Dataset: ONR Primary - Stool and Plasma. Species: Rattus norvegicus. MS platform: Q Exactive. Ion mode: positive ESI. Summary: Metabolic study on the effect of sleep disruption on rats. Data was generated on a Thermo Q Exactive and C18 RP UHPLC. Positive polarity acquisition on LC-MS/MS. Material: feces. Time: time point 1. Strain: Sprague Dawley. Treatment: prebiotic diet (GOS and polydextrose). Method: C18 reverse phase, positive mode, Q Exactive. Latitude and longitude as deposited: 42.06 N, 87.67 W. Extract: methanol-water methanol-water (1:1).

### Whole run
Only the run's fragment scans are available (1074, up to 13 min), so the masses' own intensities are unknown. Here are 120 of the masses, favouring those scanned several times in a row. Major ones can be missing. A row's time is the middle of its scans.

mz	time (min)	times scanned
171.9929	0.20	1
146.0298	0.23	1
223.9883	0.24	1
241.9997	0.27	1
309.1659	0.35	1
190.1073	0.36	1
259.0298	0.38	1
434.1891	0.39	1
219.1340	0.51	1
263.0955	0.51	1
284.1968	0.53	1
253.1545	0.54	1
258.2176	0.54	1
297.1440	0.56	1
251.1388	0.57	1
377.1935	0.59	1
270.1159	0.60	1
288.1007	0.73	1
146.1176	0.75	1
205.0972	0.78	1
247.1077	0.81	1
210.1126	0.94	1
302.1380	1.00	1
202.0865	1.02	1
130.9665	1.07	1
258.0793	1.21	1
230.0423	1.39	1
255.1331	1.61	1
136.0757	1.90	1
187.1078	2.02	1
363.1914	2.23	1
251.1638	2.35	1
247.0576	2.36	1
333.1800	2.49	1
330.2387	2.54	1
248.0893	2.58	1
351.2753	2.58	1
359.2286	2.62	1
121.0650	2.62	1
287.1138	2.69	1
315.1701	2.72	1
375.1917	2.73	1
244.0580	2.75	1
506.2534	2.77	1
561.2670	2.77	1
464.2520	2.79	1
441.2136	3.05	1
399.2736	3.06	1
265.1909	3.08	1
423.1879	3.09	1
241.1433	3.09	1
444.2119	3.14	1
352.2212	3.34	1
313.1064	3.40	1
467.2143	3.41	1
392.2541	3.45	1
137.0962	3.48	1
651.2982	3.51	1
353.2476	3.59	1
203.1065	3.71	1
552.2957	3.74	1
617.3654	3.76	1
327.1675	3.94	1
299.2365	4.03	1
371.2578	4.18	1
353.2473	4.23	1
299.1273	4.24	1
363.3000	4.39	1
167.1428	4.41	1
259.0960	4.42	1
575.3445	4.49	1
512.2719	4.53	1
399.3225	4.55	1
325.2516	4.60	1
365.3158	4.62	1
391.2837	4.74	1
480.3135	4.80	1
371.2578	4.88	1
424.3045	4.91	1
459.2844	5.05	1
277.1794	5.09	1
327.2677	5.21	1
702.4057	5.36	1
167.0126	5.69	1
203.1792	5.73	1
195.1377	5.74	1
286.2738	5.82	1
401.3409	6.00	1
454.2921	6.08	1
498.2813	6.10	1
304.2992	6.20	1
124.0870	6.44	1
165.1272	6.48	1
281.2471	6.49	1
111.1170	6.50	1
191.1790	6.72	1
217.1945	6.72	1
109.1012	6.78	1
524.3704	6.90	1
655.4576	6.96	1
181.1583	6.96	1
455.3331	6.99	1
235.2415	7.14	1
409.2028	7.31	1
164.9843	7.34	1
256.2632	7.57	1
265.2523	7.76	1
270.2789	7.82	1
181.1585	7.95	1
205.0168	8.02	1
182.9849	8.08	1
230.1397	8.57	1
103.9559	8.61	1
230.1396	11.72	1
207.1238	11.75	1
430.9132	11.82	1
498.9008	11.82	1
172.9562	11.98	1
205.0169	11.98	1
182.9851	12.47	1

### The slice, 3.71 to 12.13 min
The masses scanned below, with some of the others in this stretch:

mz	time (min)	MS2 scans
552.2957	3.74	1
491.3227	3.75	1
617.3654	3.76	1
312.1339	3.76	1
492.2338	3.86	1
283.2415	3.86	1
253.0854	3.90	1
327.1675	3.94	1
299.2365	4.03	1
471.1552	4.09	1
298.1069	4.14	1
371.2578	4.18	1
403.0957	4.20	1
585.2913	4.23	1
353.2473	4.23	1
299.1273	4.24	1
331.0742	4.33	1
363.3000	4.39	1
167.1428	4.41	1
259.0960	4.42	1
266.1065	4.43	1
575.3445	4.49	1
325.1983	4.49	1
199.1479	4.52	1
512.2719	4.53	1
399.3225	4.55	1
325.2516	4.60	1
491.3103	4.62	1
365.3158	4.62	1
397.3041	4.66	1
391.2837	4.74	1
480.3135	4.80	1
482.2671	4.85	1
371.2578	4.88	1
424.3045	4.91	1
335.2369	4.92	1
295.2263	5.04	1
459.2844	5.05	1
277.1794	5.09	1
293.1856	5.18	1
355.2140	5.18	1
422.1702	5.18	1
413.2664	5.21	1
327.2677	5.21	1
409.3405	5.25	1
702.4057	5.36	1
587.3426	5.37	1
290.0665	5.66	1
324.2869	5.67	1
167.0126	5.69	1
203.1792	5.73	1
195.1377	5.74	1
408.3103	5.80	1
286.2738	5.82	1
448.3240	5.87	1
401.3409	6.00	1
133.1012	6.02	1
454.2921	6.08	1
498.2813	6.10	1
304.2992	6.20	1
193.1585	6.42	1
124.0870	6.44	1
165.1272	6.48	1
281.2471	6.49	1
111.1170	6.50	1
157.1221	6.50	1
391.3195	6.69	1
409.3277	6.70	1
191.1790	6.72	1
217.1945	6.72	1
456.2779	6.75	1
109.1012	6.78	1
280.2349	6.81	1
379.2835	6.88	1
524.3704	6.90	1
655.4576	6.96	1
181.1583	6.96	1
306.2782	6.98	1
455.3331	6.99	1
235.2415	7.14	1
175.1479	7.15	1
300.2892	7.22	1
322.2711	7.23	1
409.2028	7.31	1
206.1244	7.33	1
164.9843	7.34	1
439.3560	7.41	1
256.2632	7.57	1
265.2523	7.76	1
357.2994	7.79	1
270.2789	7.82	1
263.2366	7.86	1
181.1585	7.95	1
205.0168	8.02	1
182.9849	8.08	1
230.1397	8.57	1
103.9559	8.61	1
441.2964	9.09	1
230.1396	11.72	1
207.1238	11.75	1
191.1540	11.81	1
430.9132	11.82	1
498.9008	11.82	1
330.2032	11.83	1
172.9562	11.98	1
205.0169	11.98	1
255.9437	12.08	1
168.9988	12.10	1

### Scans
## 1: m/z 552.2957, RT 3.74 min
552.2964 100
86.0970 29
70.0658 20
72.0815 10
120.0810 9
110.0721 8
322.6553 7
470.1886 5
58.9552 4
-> By mass alone: 120.0810 C8H10N+, 86.0970 C5H12N+, 72.0815 C4H10N+, 70.0658 C4H8N+. Often a marker: 120.0810 (phenylalanine immonium), 86.0970 (leucine or isoleucine immonium), 70.0658 (proline immonium); isomers are possible. Formula: undetermined. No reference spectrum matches.

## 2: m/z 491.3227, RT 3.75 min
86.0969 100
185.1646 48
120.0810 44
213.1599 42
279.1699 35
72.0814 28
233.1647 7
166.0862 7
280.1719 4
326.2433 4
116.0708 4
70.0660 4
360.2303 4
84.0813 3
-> [M+H]+ of C26H42N4O5; a weak lead is CC(C)CC(N)C(=O)NC(CC(C)C)C(=O)NC(C(=O)NC(Cc1ccccc1)C(=O)O)C(C)C or something close to it. Class: Polypeptides.
Assigned peaks: 326.2433 C17H32N3O3+ loss of C9H11NO2; 279.1699 C15H23N2O3+; 233.1647 C14H21N2O+; 213.1599 C11H21N2O2+; 185.1646 C10H21N2O+; 166.0862 C9H12NO2+; 120.0810 C8H10N+; 116.0708 C5H10NO2+; 86.0969 C5H12N+; 72.0814 C4H10N+

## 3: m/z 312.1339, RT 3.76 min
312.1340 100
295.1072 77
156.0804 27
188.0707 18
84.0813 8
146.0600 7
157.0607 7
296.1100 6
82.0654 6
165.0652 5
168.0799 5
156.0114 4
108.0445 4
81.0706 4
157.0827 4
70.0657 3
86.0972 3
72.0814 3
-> Likely formula C17H17N3O3 ([M+H]+, ion C17H18N3O3+).
Assigned peaks: 312.1340 precursor; 295.1072 C17H15N2O3+ loss of NH3; 188.0707 C11H10NO2+ loss of C6H8N2O; 157.0607 C6H9N2O3+ loss of C11H9N; 156.0804 C11H10N+ loss of C6H8N2O3; 146.0600 C9H8NO+ loss of C8H10N2O2; 108.0445 C6H6NO+; 86.0972 C5H12N+; 84.0813 C5H10N+; 82.0654 C5H8N+; 81.0706 C6H9+; 70.0657 C4H8N+

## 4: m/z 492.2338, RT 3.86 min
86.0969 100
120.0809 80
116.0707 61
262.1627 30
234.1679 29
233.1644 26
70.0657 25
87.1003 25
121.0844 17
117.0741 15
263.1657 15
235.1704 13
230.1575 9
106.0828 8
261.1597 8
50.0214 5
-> By mass alone: 120.0809 C8H10N+, 116.0707 C5H10NO2+, 86.0969 C5H12N+, 70.0657 C4H8N+. Often a marker: 120.0809 (phenylalanine immonium), 86.0969 (leucine or isoleucine immonium), 70.0657 (proline immonium); isomers are possible. Tentative formulas, best first: C25H38N3O3S2+ 0.13. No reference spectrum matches.

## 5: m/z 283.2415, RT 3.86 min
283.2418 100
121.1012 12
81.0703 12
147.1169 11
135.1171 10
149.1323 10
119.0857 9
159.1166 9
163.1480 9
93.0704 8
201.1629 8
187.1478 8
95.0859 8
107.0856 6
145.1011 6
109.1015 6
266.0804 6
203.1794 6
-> By mass alone: 163.1480 C12H19+, 159.1166 C12H15+, 149.1323 C11H17+, 147.1169 C11H15+, 145.1011 C11H13+, 135.1171 C10H15+, 121.1012 C9H13+, 119.0857 C9H11+, 109.1015 C8H13+, 107.0856 C8H11+, 95.0859 C7H11+, 93.0704 C7H9+, 81.0703 C6H9+. Formula: undetermined. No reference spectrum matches.

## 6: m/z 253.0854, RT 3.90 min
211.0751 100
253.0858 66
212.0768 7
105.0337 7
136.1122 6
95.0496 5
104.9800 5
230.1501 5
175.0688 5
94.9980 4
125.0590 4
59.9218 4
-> Mass differences fit C2H2O to 211.0751. Tentative formulas, best first: C16H13O3+ 0.84; C8H17N2O5S+ 0.09. Assuming C16H13O3+: assigned product ions: 211.0751 C14H11O2+, 105.0337 C7H5O+, 95.0496 C6H7O+. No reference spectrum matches.

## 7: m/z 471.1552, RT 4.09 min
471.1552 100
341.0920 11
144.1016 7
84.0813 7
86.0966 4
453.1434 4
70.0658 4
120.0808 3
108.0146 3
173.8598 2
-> By mass alone: 120.0808 C8H10N+, 86.0966 C5H12N+, 84.0813 C5H10N+, 70.0658 C4H8N+. Often a marker: 120.0808 (phenylalanine immonium), 86.0966 (leucine or isoleucine immonium), 84.0813 (lysine or pipecolate immonium); isomers are possible. Formula: undetermined. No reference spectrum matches.

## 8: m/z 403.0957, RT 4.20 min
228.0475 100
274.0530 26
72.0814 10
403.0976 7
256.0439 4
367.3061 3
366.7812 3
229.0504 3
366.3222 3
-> Tentative formulas, best first: C19H19N2O6S+ 0.72. If right, neutral C19H18N2O6S, [M+H]+. Assuming C19H19N2O6S+: fragment formulas: 274.0530 C14H12NO3S+, 256.0439 C14H10NO2S+, 228.0475 C13H10NOS+, 72.0814 C4H10N+. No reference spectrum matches.

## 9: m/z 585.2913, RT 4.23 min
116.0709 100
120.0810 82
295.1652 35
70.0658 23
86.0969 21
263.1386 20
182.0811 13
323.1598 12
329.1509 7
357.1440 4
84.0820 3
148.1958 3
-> Likely formula C30H40N4O8 ([M+H]+, ion C30H41N4O8+). Class: Carboxylic acids and derivatives.
Assigned peaks: 357.1440 C19H21N2O5+; 329.1509 C18H21N2O4+; 323.1598 C16H23N2O5+; 295.1652 C15H23N2O4+; 263.1386 C14H19N2O3+; 182.0811 C9H12NO3+; 120.0810 C8H10N+; 116.0709 C5H10NO2+; 86.0969 C5H12N+; 70.0658 C4H8N+

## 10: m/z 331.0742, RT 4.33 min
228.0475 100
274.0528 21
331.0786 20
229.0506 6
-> Ion formula probably C16H15N2O4S+. Class: Carboxylic acids and derivatives.
Chance of each structure for C16H14N2O4S [M+H]+: CC(C(=O)NCC(=O)O)c1ccc2oc(-c3cccs3)nc2c1 (in silico): 12%; other: 88%
Assigned peaks: 331.0786 precursor; 274.0528 C14H12NO3S+ loss of C2H3NO; 228.0475 C13H10NOS+ loss of C3H5NO3

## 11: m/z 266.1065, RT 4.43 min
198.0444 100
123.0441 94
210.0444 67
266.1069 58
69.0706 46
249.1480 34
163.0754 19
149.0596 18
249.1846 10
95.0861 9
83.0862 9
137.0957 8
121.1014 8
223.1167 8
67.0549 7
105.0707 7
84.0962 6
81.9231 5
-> Likely formula C11H15N5OS ([M+H]+, ion C11H16N5OS+). Class: Imidazopyrimidines. This scan alone may not settle the call.
Chance of each structure for C11H15N5OS [M+H]+: CSc1nc(NCC=C(C)C)c2[nH]c(=O)[nH]c2n1 (in silico): 13%; other: 87%
Assigned peaks: 266.1069 precursor; 210.0444 C7H8N5OS+ loss of C4H8; 198.0444 C6H8N5OS+ loss of C5H8; 163.0754 C8H9N3O+•; 149.0596 C7H7N3O+•; 105.0707 C8H9+ loss of C3H7N5OS; 95.0861 C7H11+ loss of C4H5N5OS; 83.0862 C6H11+ loss of C5H5N5OS; 69.0706 C5H9+ loss of C6H7N5OS; 67.0549 C5H7+ loss of C6H9N5OS

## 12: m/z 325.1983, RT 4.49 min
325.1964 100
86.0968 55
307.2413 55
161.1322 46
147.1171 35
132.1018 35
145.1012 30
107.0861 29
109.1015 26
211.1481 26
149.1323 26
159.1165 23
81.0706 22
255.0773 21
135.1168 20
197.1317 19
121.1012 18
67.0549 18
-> By mass alone: 161.1322 C12H17+, 149.1323 C11H17+, 147.1171 C11H15+, 145.1012 C11H13+, 135.1168 C10H15+, 121.1012 C9H13+, 109.1015 C8H13+, 107.0861 C8H11+, 86.0968 C5H12N+, 81.0706 C6H9+, 67.0549 C5H7+. Often a marker: 86.0968 (leucine or isoleucine immonium); isomers are possible. Formula: undetermined. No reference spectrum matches.

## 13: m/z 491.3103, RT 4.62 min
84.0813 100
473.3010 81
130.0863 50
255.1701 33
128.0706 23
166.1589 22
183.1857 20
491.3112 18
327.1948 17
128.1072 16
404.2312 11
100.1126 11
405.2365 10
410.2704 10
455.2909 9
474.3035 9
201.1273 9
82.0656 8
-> Ion formula probably C27H43N2O6+.
Assigned peaks: 491.3112 precursor; 473.3010 C27H41N2O5+ loss of H2O; 455.2909 C27H39N2O4+ loss of 2 H2O; 410.2704 C26H36NO3+; 404.2312 C22H32N2O5+•; 255.1701 C13H23N2O3+; 201.1273 C14H17O+; 183.1857 C11H23N2+; 166.1589 C11H20N+; 130.0863 C6H12NO2+; 128.1072 C7H14NO+; 128.0706 C6H10NO2+; 100.1126 C6H14N+; 84.0813 C5H10N+; 82.0656 C5H8N+

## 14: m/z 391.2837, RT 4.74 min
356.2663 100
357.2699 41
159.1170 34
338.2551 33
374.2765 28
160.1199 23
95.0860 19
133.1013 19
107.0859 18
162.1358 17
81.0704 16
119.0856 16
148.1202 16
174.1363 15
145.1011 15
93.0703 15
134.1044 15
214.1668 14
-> Ion formula probably C24H39O4+. Some main peaks are unassigned, so the spectrum may be mixed.

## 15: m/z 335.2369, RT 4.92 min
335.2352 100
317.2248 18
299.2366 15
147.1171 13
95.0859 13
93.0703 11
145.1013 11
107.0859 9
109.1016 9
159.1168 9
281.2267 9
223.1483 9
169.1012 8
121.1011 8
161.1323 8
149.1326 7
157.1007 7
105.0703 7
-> By mass alone: 169.1012 C13H13+, 161.1323 C12H17+, 159.1168 C12H15+, 149.1326 C11H17+, 147.1171 C11H15+, 145.1013 C11H13+, 121.1011 C9H13+, 109.1016 C8H13+, 107.0859 C8H11+, 105.0703 C8H9+, 95.0859 C7H11+, 93.0703 C7H9+. Formula: undetermined. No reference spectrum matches.

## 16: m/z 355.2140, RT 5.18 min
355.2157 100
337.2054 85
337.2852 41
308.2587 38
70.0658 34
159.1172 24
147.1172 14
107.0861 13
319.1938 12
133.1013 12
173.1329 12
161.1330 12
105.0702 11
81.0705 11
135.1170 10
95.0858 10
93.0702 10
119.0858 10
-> Mass differences fit H2O to 337.2054, 2 H2O to 319.1938. By mass alone: 173.1329 C13H17+, 161.1330 C12H17+, 159.1172 C12H15+, 147.1172 C11H15+, 135.1170 C10H15+, 133.1013 C10H13+, 119.0858 C9H11+, 107.0861 C8H11+, 105.0702 C8H9+, 95.0858 C7H11+, 93.0702 C7H9+, 81.0705 C6H9+, 70.0658 C4H8N+. Often a marker: 70.0658 (proline immonium); isomers are possible. Formula: undetermined. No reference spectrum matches.

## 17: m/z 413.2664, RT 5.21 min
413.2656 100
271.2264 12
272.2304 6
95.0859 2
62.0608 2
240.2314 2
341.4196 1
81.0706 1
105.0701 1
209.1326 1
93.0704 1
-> Ion formula probably C24H38NaO4+. This scan alone may not settle the call.
Chance of each structure for C24H38O4 [M+Na]+: 12-Ketolithocholic acid, CC(CCC(=O)O)C1CCC2C3CCC4CC(O)CCC4(C)C3CC(=O)C12C: 15%; 3a,7k-chenodeoxy-cholic-acid, CC(CCC(=O)O)C1CCC2C3C(=O)CC4CC(O)CCC4(C)C3CCC12C: 7%; CC(CCC(=O)O)C1CCC2C3CC(=O)C4CC(O)CCC4(C)C3CCC12C: 5%; COC(=O)CC(C)C1CCC2C3C(O)CC4CC(=O)CCC4(C)C3CCC12C: 3%; other: 70%
Assigned peaks: 413.2656 precursor; 271.2264 C16H31O3+ loss of C8H7NaO; 209.1326 C16H17+; 105.0701 C8H9+; 95.0859 C7H11+; 93.0704 C7H9+; 81.0706 C6H9+

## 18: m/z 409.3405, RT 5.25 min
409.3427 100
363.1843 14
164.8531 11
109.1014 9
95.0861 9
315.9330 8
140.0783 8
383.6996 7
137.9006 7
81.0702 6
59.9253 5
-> Ion formula probably C22H46N2NaO3+. This ion alone may not settle the call.

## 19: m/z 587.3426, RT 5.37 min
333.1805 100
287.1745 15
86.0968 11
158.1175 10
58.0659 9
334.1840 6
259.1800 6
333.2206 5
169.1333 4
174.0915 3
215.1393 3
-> By mass alone: 86.0968 C5H12N+, 58.0659 C3H8N+. Formula: undetermined. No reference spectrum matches.

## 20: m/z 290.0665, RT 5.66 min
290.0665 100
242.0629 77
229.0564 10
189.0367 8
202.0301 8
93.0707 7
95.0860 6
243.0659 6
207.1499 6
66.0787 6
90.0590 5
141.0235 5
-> Mass differences fit CH4S to 242.0629. By mass alone: 93.0707 C7H9+. Formula: undetermined. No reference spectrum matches.

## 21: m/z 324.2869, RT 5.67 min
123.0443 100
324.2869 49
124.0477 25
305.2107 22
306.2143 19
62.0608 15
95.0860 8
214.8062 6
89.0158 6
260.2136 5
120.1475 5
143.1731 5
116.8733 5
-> The ion is C18H39NNaO2+. This ion alone may not settle the call.

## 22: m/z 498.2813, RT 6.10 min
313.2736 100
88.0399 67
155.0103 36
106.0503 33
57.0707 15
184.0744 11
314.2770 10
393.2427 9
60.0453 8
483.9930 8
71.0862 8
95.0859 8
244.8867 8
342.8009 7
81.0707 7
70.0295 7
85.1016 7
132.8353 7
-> A weak lead: LPS 16:0, C22H44NO9P, [M+H]+.
Assigned peaks: 313.2736 C19H37O3+ loss of C3H8NO6P; 184.0744 C5H15NO4P+; 155.0103 C3H8O5P+; 106.0503 C3H8NO3+; 95.0859 C7H11+; 88.0399 C3H6NO2+; 85.1016 C6H13+; 81.0707 C6H9+; 71.0862 C5H11+; 70.0295 C3H4NO+; 60.0453 C2H6NO+; 57.0707 C4H9+

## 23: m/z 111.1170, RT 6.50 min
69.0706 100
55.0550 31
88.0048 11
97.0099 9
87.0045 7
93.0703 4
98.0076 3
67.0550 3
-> Likely formula C8H16O ([M+H-H2O]+, ion C8H15+). This scan alone may not settle the call.
Chance of each structure for C8H16O [M+H-H2O]+: 1-Octen-3-ol, C=CC(O)CCCCC: 22%; other: 78%
Assigned peaks: 69.0706 C5H9+ loss of C3H6; 55.0550 C4H7+ loss of C4H8

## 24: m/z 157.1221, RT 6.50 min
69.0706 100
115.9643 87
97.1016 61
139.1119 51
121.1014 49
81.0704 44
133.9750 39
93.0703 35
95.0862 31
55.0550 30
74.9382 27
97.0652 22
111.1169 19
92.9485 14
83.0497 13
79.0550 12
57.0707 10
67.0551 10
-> Likely formula C9H16O2 ([M+H]+, ion C9H17O2+).
Chance of each structure for C9H16O2 [M+H]+: Delta-nonalactone, CCCCC1CCCC(=O)O1: 10%; Allyl hexanoate, C=CCOC(=O)CCCCC: 8%; Hept-trans-2-en-1-yl acetate, CCCCC=CCOC(C)=O: 6%; 8-ethyloxocan-2-one, CCC1CCCCCC(=O)O1: 6%; -Nonanolactone, CCCCCC1CCC(=O)O1: 5%; other: 65%
Assigned peaks: 139.1119 C9H15O+ loss of H2O; 121.1014 C9H13+ loss of 2 H2O; 111.1169 C8H15+ loss of CH2O2; 97.1016 C7H13+ loss of C2H4O2; 97.0652 C6H9O+ loss of C3H8O; 95.0862 C7H11+ loss of C2H6O2; 93.0703 C7H9+; 83.0497 C5H7O+ loss of C4H10O; 81.0704 C6H9+ loss of C3H8O2; 79.0550 C6H7+; 69.0706 C5H9+ loss of C4H8O2; 67.0551 C5H7+ loss of C4H10O2; 57.0707 C4H9+ loss of C5H8O2; 55.0550 C4H7+ loss of C5H10O2

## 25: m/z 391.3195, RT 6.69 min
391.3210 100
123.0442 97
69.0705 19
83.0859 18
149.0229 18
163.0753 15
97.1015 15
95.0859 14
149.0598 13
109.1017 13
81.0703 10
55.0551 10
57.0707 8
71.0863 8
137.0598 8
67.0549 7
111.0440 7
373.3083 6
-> Likely formula C25H42O3 ([M+H]+, ion C25H43O3+).
Assigned peaks: 391.3210 precursor; 163.0753 C10H11O2+; 149.0598 C9H9O2+; 137.0598 C8H9O2+; 123.0442 C7H7O2+; 111.0440 C6H7O2+; 109.1017 C8H13+; 97.1015 C7H13+; 95.0859 C7H11+; 83.0859 C6H11+; 81.0703 C6H9+; 71.0863 C5H11+; 69.0705 C5H9+; 67.0549 C5H7+; 57.0707 C4H9+; 55.0551 C4H7+

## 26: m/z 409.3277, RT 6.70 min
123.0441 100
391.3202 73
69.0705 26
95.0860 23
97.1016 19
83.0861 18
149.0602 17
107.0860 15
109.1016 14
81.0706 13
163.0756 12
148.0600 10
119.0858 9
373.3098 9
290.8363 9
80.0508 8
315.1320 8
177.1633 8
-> By mass alone: 123.0441 C7H7O2+, 119.0858 C9H11+, 109.1016 C8H13+, 107.0860 C8H11+, 97.1016 C7H13+, 95.0860 C7H11+, 83.0861 C6H11+, 81.0706 C6H9+, 69.0705 C5H9+. Tentative formulas, best first: C23H46NaO4+ 0.17. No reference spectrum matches.

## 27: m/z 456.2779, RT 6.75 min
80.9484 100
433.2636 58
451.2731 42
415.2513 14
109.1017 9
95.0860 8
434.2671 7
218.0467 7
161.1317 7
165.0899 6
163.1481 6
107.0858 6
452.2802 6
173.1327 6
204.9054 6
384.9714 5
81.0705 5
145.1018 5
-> By mass alone: 173.1327 C13H17+, 163.1481 C12H19+, 145.1018 C11H13+, 109.1017 C8H13+, 107.0858 C8H11+, 95.0860 C7H11+, 81.0705 C6H9+. Formula: undetermined. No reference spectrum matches.

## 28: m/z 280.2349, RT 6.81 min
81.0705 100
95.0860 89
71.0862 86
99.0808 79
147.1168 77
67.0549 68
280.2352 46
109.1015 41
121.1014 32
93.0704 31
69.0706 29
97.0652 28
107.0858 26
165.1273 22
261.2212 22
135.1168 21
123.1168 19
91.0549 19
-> The ion is C18H31O2+. Class: Fatty Acyls. What was isolated is the M+1 isotope of that ion.

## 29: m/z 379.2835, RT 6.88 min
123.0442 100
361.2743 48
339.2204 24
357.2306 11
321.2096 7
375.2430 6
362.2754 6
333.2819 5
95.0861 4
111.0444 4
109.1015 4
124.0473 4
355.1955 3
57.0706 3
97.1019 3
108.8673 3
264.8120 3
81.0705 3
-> Likely formula C23H38O4 ([M+H]+, ion C23H39O4+). This scan alone may not settle the call.
Assigned peaks: 361.2743 C23H37O3+ loss of H2O; 123.0442 C7H7O2+; 111.0444 C6H7O2+; 95.0861 C7H11+

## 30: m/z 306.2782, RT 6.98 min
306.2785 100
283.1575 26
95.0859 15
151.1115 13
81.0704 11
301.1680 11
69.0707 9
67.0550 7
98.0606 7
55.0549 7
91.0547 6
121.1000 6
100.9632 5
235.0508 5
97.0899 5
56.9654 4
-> The ion is C20H36NO+. This scan alone may not settle the call.
Assigned peaks: 306.2785 precursor; 151.1115 C10H15O+ loss of C10H21N; 98.0606 C5H8NO+; 95.0859 C7H11+; 91.0547 C7H7+; 81.0704 C6H9+; 69.0707 C5H9+; 67.0550 C5H7+; 55.0549 C4H7+

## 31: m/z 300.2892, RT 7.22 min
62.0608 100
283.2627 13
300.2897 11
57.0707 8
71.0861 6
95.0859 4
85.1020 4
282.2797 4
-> Palmitoylethanolamide, C18H37NO2, [M+H]+, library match (level 2). SMILES CCCCCCCCCCCCCCCC(=O)NCCO In shorthand, NAE 16:0. Branching and double-bond position are not determined by this spectrum.
Assigned peaks: 300.2897 precursor; 283.2627 C18H35O2+ loss of NH3; 282.2797 C18H36NO+ loss of H2O; 95.0859 C7H11+; 85.1020 C6H13+; 71.0861 C5H11+; 62.0608 C2H8NO+; 57.0707 C4H9+

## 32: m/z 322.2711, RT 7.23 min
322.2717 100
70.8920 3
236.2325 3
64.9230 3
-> Elutes with scan 31, and the two masses fit one molecule, C18H37NO2, as [M+H]+ there and [M+Na]+ here. That would make the ion C18H37NNaO2+.

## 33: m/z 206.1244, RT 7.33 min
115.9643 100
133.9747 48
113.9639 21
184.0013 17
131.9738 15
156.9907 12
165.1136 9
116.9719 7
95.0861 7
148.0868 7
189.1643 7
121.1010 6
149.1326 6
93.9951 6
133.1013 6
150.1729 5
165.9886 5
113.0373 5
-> Formula: undetermined. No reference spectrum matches.

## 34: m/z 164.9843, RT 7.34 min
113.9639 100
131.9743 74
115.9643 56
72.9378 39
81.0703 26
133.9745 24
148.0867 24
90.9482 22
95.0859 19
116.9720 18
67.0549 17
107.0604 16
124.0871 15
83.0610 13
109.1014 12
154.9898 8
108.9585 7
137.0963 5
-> Likely iron adduct ion: FeC3H9O4+.

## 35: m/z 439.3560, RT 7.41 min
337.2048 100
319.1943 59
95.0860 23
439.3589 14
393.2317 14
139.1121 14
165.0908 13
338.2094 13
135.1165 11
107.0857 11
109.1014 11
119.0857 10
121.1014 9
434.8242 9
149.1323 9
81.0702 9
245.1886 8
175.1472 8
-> Ion formula probably C30H47O2+. Some main peaks are unassigned, so the spectrum may be mixed.

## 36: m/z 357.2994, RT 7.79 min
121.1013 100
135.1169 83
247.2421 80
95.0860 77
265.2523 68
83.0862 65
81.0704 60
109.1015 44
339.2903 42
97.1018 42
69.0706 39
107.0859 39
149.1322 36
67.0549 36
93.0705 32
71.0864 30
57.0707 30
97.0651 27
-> A weak lead: MG 18:1, C21H40O4, [M+H]+.
Assigned peaks: 339.2903 C21H39O3+ loss of H2O; 265.2523 C18H33O+ loss of C3H8O3; 247.2421 C18H31+; 149.1322 C11H17+; 135.1169 C10H15+; 121.1013 C9H13+; 109.1015 C8H13+; 107.0859 C8H11+; 97.1018 C7H13+; 97.0651 C6H9O+; 95.0860 C7H11+; 93.0705 C7H9+; 83.0862 C6H11+; 81.0704 C6H9+; 71.0864 C5H11+; 69.0706 C5H9+; 67.0549 C5H7+; 57.0707 C4H9+

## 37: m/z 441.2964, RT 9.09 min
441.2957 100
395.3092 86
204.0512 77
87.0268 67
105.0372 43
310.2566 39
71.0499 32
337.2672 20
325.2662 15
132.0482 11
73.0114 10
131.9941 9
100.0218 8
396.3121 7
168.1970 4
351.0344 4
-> By mass alone: 71.0499 C4H7O+. Tentative formulas, best first: C24H45N2OS2+ 0.12. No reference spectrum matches.

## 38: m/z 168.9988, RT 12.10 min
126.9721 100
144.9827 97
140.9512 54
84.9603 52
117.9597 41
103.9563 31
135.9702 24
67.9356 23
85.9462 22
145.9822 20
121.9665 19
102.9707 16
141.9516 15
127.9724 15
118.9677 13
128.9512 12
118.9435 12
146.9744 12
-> Reads as inorganic or metal-containing ion.

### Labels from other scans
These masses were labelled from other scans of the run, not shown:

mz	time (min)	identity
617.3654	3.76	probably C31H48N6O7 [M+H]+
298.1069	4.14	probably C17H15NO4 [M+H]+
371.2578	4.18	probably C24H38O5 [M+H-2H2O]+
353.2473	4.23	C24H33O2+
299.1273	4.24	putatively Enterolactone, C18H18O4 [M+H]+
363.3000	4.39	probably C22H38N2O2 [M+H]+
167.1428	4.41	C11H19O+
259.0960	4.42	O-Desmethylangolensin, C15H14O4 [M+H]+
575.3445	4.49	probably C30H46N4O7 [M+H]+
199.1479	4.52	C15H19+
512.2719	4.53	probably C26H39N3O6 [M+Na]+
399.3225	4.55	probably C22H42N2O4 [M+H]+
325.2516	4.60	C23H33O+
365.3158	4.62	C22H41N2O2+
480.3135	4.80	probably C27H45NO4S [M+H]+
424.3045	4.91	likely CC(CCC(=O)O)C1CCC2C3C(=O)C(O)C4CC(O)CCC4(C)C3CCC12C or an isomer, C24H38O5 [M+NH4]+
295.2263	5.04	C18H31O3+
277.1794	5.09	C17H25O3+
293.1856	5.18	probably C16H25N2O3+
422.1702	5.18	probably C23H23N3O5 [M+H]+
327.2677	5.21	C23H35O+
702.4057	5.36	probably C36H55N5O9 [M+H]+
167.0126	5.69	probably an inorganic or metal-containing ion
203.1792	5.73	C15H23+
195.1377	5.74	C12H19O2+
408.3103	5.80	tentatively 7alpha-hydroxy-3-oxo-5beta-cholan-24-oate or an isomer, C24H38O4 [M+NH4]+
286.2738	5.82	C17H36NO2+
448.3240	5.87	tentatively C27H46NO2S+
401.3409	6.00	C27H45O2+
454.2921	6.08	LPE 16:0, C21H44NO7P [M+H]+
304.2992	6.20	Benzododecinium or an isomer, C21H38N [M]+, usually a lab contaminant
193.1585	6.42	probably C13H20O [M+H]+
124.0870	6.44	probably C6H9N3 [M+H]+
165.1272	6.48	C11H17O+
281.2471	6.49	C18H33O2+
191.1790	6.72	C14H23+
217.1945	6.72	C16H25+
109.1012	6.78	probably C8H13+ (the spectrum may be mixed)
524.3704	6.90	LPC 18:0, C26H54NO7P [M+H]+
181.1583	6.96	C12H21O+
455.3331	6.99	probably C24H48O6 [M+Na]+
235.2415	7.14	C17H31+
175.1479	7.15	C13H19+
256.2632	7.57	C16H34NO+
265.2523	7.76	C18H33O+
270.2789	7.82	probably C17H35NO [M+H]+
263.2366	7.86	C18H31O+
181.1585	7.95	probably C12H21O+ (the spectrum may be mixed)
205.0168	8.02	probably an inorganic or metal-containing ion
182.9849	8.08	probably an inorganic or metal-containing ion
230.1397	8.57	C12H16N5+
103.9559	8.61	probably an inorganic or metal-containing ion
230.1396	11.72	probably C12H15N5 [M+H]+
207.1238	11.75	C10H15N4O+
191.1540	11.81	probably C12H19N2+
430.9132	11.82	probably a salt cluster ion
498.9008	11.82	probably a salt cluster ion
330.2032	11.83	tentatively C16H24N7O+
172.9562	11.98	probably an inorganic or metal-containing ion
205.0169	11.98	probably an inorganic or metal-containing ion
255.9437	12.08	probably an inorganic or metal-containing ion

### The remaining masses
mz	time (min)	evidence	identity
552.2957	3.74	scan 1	unlabelled
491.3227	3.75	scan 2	tentatively CC(C)CC(N)C(=O)NC(CC(C)C)C(=O)NC(C(=O)NC(Cc1ccccc1)C(=O)O)C(C)C or an isomer, C26H42N4O5 [M+H]+
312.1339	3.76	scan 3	probably C17H17N3O3 [M+H]+
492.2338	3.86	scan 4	unlabelled
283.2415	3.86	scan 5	unlabelled
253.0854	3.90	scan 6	unlabelled
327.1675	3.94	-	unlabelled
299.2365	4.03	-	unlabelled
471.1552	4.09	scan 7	unlabelled
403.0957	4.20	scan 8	unlabelled
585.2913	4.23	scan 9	probably C30H40N4O8 [M+H]+
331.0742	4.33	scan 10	tentatively C16H15N2O4S+
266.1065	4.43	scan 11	probably C11H15N5OS [M+H]+
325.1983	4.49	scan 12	unlabelled
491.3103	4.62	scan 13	tentatively C27H43N2O6+
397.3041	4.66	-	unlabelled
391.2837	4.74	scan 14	tentatively C24H39O4+ (the spectrum may be mixed)
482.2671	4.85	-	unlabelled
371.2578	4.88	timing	probably [M+H-2H2O]+ of the molecule that gives 424.3045 (C24H38O5)
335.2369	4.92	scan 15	unlabelled
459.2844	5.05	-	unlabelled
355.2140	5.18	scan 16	unlabelled
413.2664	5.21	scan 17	tentatively C24H38NaO4+
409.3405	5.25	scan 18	tentatively C22H46N2NaO3+
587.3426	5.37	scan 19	unlabelled
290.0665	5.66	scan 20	unlabelled
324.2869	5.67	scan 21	probably C18H39NNaO2+
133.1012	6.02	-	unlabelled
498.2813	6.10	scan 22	tentatively LPS 16:0, C22H44NO9P [M+H]+
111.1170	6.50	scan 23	probably C8H16O [M+H-H2O]+
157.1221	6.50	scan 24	probably C9H16O2 [M+H]+
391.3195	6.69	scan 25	probably C25H42O3 [M+H]+
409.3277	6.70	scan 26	unlabelled
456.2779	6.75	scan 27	unlabelled
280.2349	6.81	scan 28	perhaps an isotope peak of C18H31O2+
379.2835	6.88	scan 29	probably C23H38O4 [M+H]+
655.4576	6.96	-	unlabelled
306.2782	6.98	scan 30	probably C20H36NO+
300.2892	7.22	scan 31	putatively Palmitoylethanolamide or an isomer, C18H37NO2 [M+H]+
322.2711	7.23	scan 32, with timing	probably [M+Na]+ of the molecule that gives 300.2892 (putatively Palmitoylethanolamide or an isomer)
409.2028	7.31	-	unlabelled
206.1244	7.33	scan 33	unlabelled
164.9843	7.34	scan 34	probably an iron adduct ion
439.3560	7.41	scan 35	tentatively C30H47O2+ (the spectrum may be mixed)
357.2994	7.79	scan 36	tentatively MG 18:1, C21H40O4 [M+H]+
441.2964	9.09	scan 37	unlabelled
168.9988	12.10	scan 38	probably an inorganic or metal-containing ion

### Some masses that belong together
- At 4.91 min, 2 masses probably come from one molecule, likely CC(CCC(=O)O)C1CCC2C3C(=O)C(O)C4CC(O)CCC4(C)C3CCC12C or an isomer (C24H38O5): 424.3045 [M+NH4]+ and 371.2578 [M+H-2H2O]+.
- At 7.22 min, 2 masses probably come from one molecule, putatively Palmitoylethanolamide or an isomer (C18H37NO2): 300.2892 [M+H]+ and 322.2711 [M+Na]+.